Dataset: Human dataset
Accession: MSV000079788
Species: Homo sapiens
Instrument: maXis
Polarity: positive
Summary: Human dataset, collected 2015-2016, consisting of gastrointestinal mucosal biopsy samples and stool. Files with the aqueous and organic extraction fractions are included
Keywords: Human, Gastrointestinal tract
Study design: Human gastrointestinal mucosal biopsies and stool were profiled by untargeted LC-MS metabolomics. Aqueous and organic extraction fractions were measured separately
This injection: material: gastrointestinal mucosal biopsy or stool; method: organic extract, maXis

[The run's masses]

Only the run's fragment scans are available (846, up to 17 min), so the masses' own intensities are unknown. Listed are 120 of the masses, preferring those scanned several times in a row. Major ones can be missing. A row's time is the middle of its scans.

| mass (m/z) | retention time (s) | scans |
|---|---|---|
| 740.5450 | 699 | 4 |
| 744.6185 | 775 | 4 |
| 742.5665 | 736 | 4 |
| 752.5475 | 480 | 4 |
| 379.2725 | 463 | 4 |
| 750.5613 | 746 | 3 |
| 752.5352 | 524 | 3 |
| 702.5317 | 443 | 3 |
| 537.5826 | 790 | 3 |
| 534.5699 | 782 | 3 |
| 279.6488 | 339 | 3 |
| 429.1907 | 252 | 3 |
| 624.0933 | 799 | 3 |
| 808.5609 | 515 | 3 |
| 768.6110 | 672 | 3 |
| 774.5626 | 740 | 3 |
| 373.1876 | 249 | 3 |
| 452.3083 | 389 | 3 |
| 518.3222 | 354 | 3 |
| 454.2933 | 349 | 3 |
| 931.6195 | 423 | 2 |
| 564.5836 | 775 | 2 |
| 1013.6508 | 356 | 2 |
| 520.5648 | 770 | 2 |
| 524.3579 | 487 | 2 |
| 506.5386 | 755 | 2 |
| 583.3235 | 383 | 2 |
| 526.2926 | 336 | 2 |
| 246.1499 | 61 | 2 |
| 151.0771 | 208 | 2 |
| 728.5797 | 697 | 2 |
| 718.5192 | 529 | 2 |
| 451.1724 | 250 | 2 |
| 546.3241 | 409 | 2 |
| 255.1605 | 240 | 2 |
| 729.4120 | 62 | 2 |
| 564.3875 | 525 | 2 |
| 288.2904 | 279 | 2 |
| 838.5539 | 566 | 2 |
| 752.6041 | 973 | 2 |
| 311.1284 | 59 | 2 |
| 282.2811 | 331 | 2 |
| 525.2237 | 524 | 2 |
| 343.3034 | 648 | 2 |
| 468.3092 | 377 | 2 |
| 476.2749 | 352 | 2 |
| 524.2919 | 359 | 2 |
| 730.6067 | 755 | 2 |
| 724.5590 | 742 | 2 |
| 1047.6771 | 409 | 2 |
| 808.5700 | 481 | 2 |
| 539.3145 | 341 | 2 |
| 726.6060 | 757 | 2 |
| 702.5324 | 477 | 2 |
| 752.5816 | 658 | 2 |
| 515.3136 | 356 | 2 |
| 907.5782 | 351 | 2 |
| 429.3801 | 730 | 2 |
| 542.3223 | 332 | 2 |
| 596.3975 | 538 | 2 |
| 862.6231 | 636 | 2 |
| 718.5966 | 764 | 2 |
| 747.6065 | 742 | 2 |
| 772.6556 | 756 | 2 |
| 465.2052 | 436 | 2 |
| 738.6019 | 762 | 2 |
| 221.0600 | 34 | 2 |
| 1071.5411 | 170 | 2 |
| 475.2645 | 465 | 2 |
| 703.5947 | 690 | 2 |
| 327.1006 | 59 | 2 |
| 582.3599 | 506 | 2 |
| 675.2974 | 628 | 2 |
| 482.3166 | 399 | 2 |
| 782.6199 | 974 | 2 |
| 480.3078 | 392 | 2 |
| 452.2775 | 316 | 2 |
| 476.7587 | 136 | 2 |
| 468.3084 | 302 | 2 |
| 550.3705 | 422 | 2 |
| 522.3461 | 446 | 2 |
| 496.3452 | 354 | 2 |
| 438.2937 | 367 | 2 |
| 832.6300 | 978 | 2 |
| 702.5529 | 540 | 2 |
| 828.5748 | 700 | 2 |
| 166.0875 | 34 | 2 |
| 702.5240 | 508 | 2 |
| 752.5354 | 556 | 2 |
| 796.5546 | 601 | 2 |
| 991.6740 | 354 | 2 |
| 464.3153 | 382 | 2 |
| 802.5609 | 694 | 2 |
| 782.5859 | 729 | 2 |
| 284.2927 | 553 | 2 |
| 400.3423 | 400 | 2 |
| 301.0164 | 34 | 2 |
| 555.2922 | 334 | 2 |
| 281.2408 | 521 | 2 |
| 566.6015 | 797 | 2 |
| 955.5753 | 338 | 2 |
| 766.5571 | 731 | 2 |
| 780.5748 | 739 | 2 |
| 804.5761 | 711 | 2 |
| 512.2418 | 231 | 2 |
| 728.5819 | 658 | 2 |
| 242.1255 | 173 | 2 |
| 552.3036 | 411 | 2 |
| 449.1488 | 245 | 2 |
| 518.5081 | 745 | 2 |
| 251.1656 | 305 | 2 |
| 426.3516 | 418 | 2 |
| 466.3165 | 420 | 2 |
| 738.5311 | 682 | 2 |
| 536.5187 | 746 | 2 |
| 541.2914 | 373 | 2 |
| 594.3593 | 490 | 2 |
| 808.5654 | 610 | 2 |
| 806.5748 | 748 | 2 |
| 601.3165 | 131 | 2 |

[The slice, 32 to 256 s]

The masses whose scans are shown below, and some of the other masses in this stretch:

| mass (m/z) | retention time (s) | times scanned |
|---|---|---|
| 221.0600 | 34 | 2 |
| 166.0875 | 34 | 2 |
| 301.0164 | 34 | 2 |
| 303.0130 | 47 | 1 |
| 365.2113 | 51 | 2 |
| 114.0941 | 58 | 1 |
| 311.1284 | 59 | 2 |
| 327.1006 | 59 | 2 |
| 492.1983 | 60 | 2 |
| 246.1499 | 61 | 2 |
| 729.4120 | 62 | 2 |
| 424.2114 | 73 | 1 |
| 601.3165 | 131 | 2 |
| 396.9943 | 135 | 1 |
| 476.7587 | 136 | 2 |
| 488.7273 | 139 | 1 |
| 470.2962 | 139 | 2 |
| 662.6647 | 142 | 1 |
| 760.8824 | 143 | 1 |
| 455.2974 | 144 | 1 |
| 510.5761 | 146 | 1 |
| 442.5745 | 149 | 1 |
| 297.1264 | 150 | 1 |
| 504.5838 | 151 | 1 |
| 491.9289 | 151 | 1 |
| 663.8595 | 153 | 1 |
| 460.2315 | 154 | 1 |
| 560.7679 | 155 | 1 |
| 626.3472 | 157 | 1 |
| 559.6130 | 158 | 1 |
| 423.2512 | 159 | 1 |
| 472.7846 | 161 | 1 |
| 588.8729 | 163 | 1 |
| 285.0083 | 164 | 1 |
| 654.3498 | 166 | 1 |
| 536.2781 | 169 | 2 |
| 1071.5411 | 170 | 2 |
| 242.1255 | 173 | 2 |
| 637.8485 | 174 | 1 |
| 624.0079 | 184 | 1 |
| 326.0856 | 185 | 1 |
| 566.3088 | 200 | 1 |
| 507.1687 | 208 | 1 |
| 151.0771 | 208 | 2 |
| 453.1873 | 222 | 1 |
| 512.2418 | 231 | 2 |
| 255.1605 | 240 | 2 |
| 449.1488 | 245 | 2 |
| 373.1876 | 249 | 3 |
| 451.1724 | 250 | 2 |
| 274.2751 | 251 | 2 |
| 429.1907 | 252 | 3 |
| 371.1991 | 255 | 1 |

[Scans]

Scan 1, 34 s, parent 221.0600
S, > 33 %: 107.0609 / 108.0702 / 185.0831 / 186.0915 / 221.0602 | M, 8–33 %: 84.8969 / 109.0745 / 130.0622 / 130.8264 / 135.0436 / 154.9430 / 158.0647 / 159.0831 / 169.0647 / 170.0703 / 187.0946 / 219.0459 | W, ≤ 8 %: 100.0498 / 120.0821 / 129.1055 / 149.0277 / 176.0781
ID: The ion is C10H10ClN4+. This scan alone may not settle the call.

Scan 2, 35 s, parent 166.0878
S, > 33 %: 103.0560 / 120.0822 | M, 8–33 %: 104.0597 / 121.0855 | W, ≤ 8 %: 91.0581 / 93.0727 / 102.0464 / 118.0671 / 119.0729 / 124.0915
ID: Tentative composition C9H12NO2+. Much of the strong signal is not assigned to this ion.

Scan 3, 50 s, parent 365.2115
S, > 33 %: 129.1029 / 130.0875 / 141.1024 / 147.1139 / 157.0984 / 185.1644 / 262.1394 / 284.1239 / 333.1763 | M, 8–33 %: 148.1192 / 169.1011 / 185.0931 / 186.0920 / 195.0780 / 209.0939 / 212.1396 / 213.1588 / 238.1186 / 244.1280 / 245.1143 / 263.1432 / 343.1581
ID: Low-mass fragments fit 169.1011 C13H13+, 129.1029 C6H13N2O+.

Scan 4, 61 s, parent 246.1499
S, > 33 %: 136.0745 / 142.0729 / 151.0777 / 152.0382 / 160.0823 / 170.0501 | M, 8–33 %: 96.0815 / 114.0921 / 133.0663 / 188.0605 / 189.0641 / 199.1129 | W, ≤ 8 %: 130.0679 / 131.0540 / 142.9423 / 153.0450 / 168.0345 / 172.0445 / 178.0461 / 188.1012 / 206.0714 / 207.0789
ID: Low-mass fragments fit 114.0921 C6H12NO+, 96.0815 C6H10N+.

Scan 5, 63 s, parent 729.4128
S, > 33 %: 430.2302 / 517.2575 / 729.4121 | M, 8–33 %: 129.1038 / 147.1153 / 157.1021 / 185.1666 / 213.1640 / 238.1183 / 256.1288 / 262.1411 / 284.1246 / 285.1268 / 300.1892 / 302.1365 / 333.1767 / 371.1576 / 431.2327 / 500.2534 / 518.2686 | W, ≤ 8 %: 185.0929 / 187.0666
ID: Ion C32H57N8O11+, likely [M+H]+ of C32H56N8O11; structure open. This scan alone may not settle the call. (p = 0.73).
Peak assignments: m/z 147.1153 C11H15+; m/z 157.1021 C12H13+; m/z 185.0929 C8H13N2O3+; m/z 213.1640 C16H21+; m/z 238.1183 C11H16N3O3+; m/z 500.2534 C18H38N5O11+; m/z 518.2686 C23H40N3O10+; m/z 729.4121 C32H57N8O11+ (precursor)

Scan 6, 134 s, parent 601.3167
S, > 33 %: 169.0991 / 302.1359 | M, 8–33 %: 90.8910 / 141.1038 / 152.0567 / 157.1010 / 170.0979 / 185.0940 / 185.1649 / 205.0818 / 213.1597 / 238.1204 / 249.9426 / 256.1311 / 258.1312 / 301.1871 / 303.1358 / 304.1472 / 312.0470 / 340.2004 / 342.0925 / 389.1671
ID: Tentative composition C26H45N6O10+. This scan alone may not settle the call. (p = 0.72).
Peak assignments: m/z 152.0567 C5H6N5O+; m/z 157.1010 C12H13+; m/z 185.1649 C10H21N2O+; m/z 213.1597 C11H21N2O2+; m/z 301.1871 C13H25N4O4+; m/z 342.0925 C13H16N3O8+; m/z 389.1671 C15H25N4O8+

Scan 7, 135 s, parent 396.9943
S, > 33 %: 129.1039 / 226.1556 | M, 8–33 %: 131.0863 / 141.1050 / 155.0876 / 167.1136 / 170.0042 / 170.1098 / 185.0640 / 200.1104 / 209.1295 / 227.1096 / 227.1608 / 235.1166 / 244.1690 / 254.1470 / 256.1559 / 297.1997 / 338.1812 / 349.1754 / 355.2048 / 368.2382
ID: Low-mass fragments fit 131.0863 C10H11+.

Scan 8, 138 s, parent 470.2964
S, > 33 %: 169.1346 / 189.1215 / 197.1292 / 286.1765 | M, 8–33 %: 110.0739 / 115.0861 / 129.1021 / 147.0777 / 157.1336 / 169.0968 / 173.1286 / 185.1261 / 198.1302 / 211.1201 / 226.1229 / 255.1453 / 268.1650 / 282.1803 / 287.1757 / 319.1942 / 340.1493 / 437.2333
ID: Ion C22H40N5O6+, likely [M+H]+ of C22H39N5O6; structure open. (p = 0.75). Likely class: Polypeptides.
Possible structures for C22H39N5O6 [M+H]+ (probability): CC(C)CC(N)C(=O)NC(C)C(=O)N1CCCC1C(=O)NC(C(=O)NC(C)C(=O)O)C(C)C (in silico), p=0.07; CCC(C)C(N)C(=O)NC(C)C(=O)N1CCCC1C(=O)NC(C(=O)NC(C)C(=O)O)C(C)C (in silico), p=0.06; CC(C)CC(=O)NC(CCN)C(=O)N1CCCC1C(=O)NC(C(=O)NC(C)C(=O)O)C(C)C (in silico), p=0.03; something else, p=0.84
Peak assignments: m/z 115.0861 C5H11N2O+; m/z 129.1021 C6H13N2O+; m/z 157.1336 C8H17N2O+; m/z 169.0968 C8H13N2O2+; m/z 173.1286 C8H17N2O2+; m/z 197.1292 C10H17N2O2+; m/z 226.1229 C15H16NO+; m/z 255.1453 C11H19N4O3+; m/z 268.1650 C13H22N3O3+; m/z 282.1803 C14H24N3O3+; m/z 286.1765 C13H24N3O4+; m/z 319.1942 C13H27N4O5+; m/z 340.1493 C15H22N3O6+

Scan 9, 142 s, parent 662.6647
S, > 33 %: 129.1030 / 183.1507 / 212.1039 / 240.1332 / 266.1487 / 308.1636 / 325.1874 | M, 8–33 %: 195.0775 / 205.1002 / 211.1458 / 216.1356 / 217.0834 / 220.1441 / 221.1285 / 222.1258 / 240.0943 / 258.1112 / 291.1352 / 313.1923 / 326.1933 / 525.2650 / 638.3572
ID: Low-mass fragments fit 129.1030 C6H13N2O+.

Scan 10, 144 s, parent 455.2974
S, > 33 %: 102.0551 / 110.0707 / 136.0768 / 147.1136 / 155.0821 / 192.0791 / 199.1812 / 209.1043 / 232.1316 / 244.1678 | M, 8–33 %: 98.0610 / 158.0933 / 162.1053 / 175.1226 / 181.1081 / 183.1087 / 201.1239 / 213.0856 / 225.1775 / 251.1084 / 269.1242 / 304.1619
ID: Low-mass fragments fit 102.0551 C4H8NO2+, 98.0610 C5H8NO+.

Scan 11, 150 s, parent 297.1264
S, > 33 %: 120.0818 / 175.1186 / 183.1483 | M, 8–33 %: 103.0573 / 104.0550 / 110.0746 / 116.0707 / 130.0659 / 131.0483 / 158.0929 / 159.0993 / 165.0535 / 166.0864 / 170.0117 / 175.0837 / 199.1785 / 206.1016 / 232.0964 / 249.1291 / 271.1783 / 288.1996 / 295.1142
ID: Tentative formulas, best first: C14H21N2O3S+, score 0.09. Low-mass fragments fit 130.0659 C9H8N+, 116.0707 C5H10NO2+.

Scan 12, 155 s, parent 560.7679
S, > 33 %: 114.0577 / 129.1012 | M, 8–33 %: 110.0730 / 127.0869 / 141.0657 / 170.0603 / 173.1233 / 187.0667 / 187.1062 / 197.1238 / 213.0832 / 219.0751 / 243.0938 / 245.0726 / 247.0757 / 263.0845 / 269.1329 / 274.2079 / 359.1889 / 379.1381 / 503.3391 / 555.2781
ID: No confident match or formula.

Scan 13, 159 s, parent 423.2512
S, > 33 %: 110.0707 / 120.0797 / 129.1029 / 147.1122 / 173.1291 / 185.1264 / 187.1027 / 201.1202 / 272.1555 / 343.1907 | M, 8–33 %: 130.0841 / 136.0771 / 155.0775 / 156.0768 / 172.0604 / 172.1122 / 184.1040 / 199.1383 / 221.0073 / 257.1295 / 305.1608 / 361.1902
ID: Low-mass fragments fit 172.1122 C12H14N+, 129.1029 C6H13N2O+.

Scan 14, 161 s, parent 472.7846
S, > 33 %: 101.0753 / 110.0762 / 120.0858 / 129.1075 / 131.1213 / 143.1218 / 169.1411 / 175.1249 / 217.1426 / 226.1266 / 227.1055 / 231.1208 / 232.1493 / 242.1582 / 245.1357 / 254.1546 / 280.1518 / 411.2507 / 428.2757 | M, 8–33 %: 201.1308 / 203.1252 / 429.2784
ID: No annotation.

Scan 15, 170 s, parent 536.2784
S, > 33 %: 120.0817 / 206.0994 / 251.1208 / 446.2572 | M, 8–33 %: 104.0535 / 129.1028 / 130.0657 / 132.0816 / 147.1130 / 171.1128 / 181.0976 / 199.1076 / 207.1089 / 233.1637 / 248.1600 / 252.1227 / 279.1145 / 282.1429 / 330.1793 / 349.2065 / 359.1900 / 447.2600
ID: Low-mass fragments fit 132.0816 C9H10N+, 130.0657 C9H8N+, 129.1028 C6H13N2O+.

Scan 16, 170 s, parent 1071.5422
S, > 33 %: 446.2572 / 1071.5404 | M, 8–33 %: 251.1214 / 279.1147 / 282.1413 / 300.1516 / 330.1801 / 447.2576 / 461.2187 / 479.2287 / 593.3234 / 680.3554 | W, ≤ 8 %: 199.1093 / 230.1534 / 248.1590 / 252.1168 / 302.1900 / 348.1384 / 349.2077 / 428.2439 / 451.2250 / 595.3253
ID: No confident match or formula.

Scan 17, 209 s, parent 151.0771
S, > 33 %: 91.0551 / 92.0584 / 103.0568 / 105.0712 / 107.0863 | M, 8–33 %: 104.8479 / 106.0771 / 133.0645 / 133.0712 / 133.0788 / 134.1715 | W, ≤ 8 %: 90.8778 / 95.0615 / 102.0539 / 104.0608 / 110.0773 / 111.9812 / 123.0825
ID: Mass differences fit CO2 to 107.0863, CH2O2 to 105.0712, C2H4O2 to 91.0551. Low-mass fragments fit 107.0863 C8H11+, 91.0551 C7H7+.

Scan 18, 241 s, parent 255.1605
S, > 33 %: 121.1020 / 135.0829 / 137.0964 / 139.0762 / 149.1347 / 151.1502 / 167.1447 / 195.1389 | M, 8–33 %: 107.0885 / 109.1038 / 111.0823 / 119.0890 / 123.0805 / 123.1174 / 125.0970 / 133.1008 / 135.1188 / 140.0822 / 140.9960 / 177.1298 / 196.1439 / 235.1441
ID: The ion is C14H23O4+. Much of the strong signal is not assigned to this ion.

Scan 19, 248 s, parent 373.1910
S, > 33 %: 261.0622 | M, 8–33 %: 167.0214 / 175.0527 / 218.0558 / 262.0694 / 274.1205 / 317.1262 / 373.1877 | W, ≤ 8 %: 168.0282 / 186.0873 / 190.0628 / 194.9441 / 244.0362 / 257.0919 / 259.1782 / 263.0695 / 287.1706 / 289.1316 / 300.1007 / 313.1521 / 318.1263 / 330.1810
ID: Probably not a sample metabolite as such: calcium adduct ion, CaC15H31N3O5+. This scan alone may not settle the call. (p = 0.71)

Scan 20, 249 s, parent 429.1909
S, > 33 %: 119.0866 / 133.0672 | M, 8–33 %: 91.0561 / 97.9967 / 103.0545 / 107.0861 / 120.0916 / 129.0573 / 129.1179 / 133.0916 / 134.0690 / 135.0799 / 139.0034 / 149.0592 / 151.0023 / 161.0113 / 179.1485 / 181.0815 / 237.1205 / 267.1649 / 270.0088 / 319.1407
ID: The ion is C24H29O7+. Much of the strong signal is not assigned to this ion.

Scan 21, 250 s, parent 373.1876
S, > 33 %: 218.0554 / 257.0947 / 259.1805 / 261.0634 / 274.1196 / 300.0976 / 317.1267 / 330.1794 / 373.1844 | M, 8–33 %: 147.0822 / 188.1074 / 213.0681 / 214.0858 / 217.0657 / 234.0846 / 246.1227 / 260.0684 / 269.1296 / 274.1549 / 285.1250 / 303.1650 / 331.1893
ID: Ion C19H25N4O4+, likely [M+H]+ of C19H24N4O4; structure open. This scan alone may not settle the call. (p = 0.80).
Peak assignments: m/z 188.1074 C12H14NO+; m/z 213.0681 C17H9+; m/z 214.0858 C13H12NO2+; m/z 217.0657 C16H9O+; m/z 218.0554 C10H8N3O3+; m/z 234.0846 C11H12N3O3+; m/z 246.1227 C13H16N3O2+; m/z 259.1805 C16H23N2O+; m/z 261.0634 C11H9N4O4+; m/z 269.1296 C16H17N2O2+; m/z 274.1549 C15H20N3O2+ loss of C4H5NO2; m/z 300.0976 C15H14N3O4+ loss of C4H11N; m/z 330.1794 C18H24N3O3+ loss of HNCO; m/z 373.1844 C19H25N4O4+ (precursor)

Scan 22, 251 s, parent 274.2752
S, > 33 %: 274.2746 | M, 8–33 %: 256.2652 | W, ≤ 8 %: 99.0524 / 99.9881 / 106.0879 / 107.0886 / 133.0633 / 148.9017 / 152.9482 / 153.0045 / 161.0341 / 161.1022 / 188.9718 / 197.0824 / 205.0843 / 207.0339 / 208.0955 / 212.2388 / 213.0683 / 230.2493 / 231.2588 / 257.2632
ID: Tentative composition C16H36NO2+.

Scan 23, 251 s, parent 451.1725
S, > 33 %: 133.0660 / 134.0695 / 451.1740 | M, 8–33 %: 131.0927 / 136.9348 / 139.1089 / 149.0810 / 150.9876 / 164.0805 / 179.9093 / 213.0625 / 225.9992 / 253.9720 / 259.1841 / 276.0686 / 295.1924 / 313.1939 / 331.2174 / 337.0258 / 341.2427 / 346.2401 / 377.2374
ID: The ion is C24H28NaO7+. Another ion of the same compound would help confirm this.

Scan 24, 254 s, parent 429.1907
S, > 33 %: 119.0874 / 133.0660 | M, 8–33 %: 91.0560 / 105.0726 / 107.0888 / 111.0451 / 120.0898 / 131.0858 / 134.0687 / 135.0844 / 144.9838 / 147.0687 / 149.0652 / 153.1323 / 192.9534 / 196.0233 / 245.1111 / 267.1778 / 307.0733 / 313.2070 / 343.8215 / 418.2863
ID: The ion is C24H29O7+. This scan alone may not settle the call. Much of the strong signal is not assigned to this ion.

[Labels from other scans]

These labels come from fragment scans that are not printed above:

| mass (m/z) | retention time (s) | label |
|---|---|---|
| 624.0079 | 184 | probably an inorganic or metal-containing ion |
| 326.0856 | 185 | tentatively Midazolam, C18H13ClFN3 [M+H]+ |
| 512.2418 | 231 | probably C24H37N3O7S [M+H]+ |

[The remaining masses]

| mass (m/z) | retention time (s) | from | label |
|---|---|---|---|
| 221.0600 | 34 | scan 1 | probably C10H10ClN4+ |
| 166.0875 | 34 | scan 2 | tentatively C9H12NO2+ (the spectrum may be mixed) |
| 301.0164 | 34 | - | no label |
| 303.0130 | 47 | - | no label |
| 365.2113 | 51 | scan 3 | no label |
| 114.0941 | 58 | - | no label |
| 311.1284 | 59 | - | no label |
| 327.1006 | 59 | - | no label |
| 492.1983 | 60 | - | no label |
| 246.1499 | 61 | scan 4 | no label |
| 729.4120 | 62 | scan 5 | probably C32H56N8O11 [M+H]+ |
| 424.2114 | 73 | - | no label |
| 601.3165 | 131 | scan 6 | tentatively C26H45N6O10+ |
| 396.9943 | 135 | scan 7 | no label |
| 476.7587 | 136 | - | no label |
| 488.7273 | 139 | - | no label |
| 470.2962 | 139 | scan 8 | probably C22H39N5O6 [M+H]+ |
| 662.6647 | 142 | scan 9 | no label |
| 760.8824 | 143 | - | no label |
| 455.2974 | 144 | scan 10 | no label |
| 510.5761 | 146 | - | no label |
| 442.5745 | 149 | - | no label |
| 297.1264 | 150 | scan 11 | no label |
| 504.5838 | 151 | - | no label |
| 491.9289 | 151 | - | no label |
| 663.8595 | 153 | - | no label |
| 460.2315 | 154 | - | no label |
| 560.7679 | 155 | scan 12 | no label |
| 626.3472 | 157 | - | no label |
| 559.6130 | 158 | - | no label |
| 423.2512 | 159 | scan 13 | no label |
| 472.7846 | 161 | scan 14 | no label |
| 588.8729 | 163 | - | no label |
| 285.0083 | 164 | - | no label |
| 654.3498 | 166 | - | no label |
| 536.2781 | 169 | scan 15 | no label |
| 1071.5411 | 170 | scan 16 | no label |
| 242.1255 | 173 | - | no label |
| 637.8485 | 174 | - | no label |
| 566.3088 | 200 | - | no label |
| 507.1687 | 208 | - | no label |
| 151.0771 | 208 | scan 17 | no label |
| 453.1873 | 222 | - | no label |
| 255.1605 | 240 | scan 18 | probably C14H23O4+ (the spectrum may be mixed) |
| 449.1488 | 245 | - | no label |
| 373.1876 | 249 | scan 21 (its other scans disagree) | probably C19H24N4O4 [M+H]+ |
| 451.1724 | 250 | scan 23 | probably C24H28NaO7+ |
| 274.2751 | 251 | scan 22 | tentatively C16H36NO2+ |
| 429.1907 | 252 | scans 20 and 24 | probably C24H29O7+ (the spectrum may be mixed) |
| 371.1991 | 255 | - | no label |